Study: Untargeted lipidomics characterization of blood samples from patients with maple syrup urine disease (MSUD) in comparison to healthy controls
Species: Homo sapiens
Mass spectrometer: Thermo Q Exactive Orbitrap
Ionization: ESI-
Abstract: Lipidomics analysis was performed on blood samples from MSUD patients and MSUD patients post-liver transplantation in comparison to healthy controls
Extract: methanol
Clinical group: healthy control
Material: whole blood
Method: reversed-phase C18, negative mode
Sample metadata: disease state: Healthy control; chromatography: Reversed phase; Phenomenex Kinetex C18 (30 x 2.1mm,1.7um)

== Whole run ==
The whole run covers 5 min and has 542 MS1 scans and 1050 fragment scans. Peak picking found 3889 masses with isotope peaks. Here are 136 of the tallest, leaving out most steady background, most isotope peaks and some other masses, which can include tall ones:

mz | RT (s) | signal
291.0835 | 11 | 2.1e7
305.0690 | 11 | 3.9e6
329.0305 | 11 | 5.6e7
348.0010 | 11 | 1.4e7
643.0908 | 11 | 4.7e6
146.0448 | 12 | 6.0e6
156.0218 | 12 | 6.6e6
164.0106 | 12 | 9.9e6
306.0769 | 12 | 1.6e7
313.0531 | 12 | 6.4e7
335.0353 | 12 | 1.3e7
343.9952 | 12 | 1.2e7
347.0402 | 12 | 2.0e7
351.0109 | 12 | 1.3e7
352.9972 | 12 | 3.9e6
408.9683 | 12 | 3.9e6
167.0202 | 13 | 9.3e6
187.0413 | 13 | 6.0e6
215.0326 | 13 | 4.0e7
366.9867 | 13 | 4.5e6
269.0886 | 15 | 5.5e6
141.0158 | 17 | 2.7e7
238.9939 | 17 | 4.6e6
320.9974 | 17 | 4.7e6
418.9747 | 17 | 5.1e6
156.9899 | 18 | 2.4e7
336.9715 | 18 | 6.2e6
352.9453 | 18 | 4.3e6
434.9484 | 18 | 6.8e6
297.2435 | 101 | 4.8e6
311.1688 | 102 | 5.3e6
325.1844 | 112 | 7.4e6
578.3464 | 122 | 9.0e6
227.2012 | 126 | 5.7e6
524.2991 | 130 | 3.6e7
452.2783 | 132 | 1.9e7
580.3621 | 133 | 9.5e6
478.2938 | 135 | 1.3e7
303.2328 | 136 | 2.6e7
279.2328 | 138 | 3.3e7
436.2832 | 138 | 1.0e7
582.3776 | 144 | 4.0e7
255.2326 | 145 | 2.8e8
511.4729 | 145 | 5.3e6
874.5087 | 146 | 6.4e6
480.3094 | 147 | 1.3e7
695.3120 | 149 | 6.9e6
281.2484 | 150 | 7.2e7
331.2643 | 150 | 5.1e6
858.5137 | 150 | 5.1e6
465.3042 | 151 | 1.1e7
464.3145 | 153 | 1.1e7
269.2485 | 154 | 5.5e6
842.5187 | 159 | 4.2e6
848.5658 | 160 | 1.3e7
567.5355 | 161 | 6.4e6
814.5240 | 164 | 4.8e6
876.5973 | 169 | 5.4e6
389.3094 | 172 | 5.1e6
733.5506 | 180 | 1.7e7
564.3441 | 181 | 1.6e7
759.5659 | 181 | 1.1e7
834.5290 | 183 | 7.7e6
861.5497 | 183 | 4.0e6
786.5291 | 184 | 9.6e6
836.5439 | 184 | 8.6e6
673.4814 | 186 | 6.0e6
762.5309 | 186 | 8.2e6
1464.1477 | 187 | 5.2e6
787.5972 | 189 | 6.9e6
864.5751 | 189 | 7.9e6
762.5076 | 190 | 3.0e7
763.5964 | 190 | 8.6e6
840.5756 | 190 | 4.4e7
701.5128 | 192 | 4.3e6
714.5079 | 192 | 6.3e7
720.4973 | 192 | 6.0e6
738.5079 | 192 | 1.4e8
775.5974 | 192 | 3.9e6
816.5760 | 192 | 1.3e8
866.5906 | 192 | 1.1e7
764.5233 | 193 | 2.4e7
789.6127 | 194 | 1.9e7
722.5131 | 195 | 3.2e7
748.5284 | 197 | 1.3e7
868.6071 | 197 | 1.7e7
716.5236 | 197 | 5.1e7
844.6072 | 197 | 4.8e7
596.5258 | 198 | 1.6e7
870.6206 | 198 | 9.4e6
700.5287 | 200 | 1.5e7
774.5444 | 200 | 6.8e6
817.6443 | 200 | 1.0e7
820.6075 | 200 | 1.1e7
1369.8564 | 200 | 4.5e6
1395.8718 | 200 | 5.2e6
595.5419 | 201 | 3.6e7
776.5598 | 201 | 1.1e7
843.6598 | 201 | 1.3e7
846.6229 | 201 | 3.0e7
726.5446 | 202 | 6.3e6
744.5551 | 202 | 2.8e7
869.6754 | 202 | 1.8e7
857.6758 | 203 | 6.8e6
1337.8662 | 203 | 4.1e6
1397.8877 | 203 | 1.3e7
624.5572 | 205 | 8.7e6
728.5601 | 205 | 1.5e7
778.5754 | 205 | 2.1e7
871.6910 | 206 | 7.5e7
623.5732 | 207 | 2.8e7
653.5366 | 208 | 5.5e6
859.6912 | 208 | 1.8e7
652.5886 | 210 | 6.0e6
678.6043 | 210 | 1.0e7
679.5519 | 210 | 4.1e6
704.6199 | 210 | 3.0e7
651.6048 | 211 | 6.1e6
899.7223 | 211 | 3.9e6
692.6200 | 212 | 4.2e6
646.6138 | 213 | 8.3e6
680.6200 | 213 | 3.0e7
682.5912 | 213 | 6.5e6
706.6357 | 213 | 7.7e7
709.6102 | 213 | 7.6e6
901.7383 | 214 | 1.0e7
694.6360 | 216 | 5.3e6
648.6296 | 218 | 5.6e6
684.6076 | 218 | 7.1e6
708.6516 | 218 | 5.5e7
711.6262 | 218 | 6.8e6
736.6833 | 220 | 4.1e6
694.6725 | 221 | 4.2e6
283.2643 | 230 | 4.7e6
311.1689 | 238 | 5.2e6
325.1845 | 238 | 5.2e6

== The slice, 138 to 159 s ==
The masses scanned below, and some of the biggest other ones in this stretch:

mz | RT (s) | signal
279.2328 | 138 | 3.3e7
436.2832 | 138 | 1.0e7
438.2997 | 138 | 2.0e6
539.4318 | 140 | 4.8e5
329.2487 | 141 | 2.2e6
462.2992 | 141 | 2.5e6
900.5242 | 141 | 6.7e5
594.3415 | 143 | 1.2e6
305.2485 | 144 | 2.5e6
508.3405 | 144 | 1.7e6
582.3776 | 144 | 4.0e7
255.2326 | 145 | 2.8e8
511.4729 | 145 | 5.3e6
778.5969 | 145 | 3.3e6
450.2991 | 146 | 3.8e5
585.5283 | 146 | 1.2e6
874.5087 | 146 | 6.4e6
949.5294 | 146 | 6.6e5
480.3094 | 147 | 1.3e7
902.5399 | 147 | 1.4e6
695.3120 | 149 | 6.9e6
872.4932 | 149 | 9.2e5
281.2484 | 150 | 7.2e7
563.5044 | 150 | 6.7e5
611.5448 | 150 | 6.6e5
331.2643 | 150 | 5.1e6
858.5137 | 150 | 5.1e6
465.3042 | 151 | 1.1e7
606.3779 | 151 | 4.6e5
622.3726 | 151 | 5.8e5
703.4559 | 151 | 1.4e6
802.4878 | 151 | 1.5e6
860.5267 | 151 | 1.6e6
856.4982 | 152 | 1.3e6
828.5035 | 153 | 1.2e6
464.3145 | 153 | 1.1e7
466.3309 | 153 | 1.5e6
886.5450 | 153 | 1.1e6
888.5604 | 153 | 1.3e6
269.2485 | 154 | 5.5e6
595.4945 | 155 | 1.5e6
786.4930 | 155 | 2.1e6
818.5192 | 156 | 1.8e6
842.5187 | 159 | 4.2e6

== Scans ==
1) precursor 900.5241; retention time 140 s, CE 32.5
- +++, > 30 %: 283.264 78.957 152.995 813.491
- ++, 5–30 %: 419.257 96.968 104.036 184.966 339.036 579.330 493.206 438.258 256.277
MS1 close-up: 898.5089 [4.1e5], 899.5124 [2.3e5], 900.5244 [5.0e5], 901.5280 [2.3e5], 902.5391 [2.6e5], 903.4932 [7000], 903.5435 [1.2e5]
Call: A weak lead: PS 38:5;O2, C44H76NO12P, [M+CH3COO]-.
Peak assignments:
- 813.491 C43H74O12P- (C3H5NO2 lost)
- 579.330 C28H52O10P-
- 419.257 C21H40O6P-
- 283.264 C18H35O2-
- 104.036 C3H6NO3-

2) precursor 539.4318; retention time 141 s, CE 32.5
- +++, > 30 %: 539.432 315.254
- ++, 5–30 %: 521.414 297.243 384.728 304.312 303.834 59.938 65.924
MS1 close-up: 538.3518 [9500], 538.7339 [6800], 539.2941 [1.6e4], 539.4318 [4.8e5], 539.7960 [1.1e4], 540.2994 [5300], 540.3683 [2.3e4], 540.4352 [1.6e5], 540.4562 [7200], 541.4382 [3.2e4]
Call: Likely formula C32H60O6 ([M-H]-, ion C32H59O6-).
Peak assignments:
- 539.432 precursor
- 315.254 C18H35O4-
- 297.243 C18H33O3-

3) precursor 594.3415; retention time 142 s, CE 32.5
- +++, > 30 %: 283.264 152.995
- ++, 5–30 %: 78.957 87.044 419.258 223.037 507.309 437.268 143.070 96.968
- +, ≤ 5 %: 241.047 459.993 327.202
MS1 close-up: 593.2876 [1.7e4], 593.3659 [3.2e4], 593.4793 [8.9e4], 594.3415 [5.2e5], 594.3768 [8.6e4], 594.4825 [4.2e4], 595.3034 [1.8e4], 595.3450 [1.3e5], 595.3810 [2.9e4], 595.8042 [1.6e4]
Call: A weak lead: PS 22:0, C28H54NO10P, [M-H]-.
Peak assignments:
- 507.309 C25H48O8P- (C3H5NO2 lost)
- 437.268 C21H42O7P-
- 283.264 C18H35O2-
- 223.037 C7H12O6P-
- 152.995 C3H6O5P-

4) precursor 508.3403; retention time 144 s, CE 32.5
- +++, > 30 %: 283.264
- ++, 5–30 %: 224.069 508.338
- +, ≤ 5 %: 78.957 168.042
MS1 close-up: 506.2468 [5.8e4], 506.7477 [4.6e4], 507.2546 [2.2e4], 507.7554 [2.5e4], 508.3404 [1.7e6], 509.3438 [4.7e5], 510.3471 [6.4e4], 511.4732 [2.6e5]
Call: Likely formula C25H52NO7P ([M-H]-, ion C25H51NO7P-). Class: Glycerophospholipids.
Possible structures for C25H52NO7P [M-H]- (probability):
- CCCCCCCCCCCCCCCCCC(=O)OCC(O)COP(=O)(O)OCCN(C)C (47%)
- none of these (53%)
Peak assignments:
- 508.338 precursor
- 283.264 C18H35O2-
- 224.069 C7H15NO5P-

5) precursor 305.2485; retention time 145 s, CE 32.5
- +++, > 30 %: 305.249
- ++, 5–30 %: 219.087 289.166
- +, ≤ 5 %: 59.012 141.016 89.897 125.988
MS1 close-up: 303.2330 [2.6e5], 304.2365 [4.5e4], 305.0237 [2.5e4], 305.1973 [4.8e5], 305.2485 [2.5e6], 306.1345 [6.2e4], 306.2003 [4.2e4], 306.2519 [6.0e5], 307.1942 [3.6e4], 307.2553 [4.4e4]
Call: Best ion formula, uncertain: C20H33O2-.

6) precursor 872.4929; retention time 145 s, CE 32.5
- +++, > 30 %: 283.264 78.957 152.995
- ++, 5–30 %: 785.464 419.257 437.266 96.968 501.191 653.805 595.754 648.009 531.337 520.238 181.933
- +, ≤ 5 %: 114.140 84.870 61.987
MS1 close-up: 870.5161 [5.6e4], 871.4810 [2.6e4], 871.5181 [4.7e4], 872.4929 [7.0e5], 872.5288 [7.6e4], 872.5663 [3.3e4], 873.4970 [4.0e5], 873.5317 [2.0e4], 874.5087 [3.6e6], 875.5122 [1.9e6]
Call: Ion formula C44H75NO14P-; adduct and structure open. Class: Glycerophospholipids.
Peak assignments:
- 437.266 C21H42O7P-
- 419.257 C21H40O6P-
- 283.264 C18H35O2-
- 152.995 C3H6O5P-

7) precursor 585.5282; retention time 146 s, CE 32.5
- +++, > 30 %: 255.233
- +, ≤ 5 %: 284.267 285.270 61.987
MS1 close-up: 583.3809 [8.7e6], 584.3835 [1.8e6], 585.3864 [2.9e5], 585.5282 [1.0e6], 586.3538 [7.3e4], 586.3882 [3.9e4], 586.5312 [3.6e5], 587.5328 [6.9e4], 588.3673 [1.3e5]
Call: Formula candidates: C36H73O3S- 0.16. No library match.

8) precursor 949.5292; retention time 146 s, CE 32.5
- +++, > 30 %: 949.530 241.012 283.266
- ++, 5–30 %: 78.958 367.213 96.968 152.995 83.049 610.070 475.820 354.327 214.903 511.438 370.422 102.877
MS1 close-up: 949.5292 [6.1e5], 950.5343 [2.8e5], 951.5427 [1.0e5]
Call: Best ion formula, uncertain: C47H82O17P-. This spectrum alone may not be enough to confirm it.

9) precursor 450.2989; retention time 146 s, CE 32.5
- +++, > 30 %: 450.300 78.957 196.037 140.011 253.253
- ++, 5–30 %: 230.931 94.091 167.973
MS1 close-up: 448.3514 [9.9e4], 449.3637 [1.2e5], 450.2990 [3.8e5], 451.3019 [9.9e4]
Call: Ion formula C22H45NO6P-; adduct and structure open.

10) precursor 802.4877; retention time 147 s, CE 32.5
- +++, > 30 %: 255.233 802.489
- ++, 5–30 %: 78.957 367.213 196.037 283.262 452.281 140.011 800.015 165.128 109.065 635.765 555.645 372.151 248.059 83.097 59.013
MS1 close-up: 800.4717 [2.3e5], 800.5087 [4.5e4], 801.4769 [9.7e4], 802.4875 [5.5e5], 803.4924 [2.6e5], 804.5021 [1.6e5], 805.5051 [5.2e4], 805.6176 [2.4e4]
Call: Likely formula C41H74NO12P ([M-H]-, ion C41H73NO12P-).
Peak assignments:
- 802.489 precursor
- 255.233 C16H31O2-
- 196.037 C9H8O5-•
- 165.128 C11H17O-
- 140.011 C2H7NO4P-
- 109.065 C7H9O-

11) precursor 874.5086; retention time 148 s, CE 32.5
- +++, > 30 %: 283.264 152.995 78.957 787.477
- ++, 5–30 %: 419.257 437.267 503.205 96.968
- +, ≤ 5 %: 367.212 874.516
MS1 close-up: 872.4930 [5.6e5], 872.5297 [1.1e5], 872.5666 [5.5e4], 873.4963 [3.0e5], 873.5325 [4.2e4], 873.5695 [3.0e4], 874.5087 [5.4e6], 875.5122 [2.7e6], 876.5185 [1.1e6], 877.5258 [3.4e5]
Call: Ion formula C44H77NO14P-; adduct and structure open. Class: Glycerophospholipids.
Peak assignments:
- 874.516 precursor
- 787.477 C41H72O12P- (C3H5NO2 lost)
- 503.205 C23H36O10P-
- 437.267 C21H42O7P-
- 419.257 C21H40O6P-
- 283.264 C18H35O2-
- 152.995 C3H6O5P-

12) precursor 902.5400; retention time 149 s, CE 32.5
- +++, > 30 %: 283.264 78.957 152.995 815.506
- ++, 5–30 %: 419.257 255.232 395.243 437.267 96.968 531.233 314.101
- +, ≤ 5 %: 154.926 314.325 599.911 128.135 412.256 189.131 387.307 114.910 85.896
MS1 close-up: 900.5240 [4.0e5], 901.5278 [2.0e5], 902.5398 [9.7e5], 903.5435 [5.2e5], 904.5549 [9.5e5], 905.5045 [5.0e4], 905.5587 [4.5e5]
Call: Best ion formula, uncertain: C46H81NO14P-. Class: Glycerophospholipids.
Peak assignments:
- 815.506 C43H76O12P- (C3H5NO2 lost)
- 437.267 C21H42O7P-
- 419.257 C21H40O6P-
- 395.243 C22H35O6-
- 314.101 C10H21NO8P-
- 283.264 C18H35O2-
- 255.232 C16H31O2-
- 152.995 C3H6O5P-

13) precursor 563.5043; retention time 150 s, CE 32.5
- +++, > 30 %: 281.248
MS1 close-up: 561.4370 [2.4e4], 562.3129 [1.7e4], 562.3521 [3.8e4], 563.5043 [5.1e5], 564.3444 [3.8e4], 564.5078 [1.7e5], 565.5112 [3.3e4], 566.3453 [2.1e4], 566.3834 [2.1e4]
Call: Ion formula C36H67O4-; adduct and structure open.
Peak assignments:
- 281.248 C18H33O2-

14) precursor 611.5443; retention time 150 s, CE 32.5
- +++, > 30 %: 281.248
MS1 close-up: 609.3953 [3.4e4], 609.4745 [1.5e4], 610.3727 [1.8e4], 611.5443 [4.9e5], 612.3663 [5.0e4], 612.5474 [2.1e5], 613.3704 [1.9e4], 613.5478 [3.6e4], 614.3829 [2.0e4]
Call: Formula candidates: C38H75O3S- 0.53. If right, neutral C38H76O3S, [M-H]-. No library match.

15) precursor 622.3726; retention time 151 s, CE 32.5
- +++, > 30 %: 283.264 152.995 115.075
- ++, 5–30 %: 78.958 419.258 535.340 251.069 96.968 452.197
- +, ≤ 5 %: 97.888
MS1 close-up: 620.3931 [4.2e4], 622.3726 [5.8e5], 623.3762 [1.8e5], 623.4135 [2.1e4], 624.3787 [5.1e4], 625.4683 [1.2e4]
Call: Fragments are those of a phosphatidylserine. Mass fits PS 6:0_18:0, C30H58NO10P, as [M-H]-.
Peak assignments:
- 535.340 C27H52O8P- (C3H5NO2 lost)
- 283.264 C18H35O2-
- 251.069 C9H16O6P-
- 152.995 C3H6O5P-

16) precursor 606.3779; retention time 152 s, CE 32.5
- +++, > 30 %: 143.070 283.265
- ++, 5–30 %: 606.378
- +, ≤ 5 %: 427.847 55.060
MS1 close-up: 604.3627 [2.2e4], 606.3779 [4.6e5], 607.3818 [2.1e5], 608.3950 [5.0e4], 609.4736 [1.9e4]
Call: Ion formula C30H57NO9P-; adduct and structure open. A better scan would help confirm this.

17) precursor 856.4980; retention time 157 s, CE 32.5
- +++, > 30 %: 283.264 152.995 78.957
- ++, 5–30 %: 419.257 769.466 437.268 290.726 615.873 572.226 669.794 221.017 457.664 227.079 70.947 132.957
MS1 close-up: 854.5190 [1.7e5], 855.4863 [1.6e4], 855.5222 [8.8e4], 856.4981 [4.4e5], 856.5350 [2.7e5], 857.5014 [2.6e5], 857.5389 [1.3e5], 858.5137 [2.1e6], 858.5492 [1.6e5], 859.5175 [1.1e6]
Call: Best ion formula, uncertain: C44H75NO13P-.
Peak assignments:
- 769.466 C41H70O11P- (C3H5NO2 lost)
- 572.226 C26H39NO11P-
- 419.257 C21H40O6P-
- 283.264 C18H35O2-

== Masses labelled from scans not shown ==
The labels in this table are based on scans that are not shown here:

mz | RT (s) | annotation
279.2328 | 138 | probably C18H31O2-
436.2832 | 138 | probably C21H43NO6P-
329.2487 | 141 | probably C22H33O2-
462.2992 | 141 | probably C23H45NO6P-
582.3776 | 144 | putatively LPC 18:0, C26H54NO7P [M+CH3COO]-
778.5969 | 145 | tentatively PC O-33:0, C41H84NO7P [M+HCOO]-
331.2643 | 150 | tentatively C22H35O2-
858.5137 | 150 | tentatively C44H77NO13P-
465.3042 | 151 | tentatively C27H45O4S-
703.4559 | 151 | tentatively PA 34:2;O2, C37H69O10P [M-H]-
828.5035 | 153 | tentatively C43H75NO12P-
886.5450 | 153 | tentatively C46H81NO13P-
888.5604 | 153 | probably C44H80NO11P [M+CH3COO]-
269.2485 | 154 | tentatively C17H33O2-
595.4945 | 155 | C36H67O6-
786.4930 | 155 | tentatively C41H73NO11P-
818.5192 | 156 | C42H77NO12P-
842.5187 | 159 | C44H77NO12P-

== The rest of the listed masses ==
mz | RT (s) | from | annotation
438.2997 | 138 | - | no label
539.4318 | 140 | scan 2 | probably C32H60O6 [M-H]-
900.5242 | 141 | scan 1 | tentatively PS 38:5;O2, C44H76NO12P [M+CH3COO]-
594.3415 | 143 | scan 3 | tentatively PS 22:0, C28H54NO10P [M-H]-
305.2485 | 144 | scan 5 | tentatively C20H33O2-
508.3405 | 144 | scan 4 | probably C25H52NO7P [M-H]-
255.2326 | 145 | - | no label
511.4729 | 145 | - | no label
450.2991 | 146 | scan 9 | probably C22H45NO6P-
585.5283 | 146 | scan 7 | no label
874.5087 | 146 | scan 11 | C44H77NO14P-
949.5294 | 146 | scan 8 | tentatively C47H82O17P-
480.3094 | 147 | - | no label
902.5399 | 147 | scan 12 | tentatively C46H81NO14P-
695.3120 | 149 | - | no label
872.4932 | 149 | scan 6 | C44H75NO14P-
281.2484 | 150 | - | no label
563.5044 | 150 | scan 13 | C36H67O4-
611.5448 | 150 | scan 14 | no label
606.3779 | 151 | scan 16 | probably C30H57NO9P-
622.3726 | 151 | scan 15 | PS 6:0_18:0, C30H58NO10P [M-H]-
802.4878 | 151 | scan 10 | probably C41H74NO12P [M-H]-
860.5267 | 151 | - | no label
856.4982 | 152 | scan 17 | tentatively C44H75NO13P-
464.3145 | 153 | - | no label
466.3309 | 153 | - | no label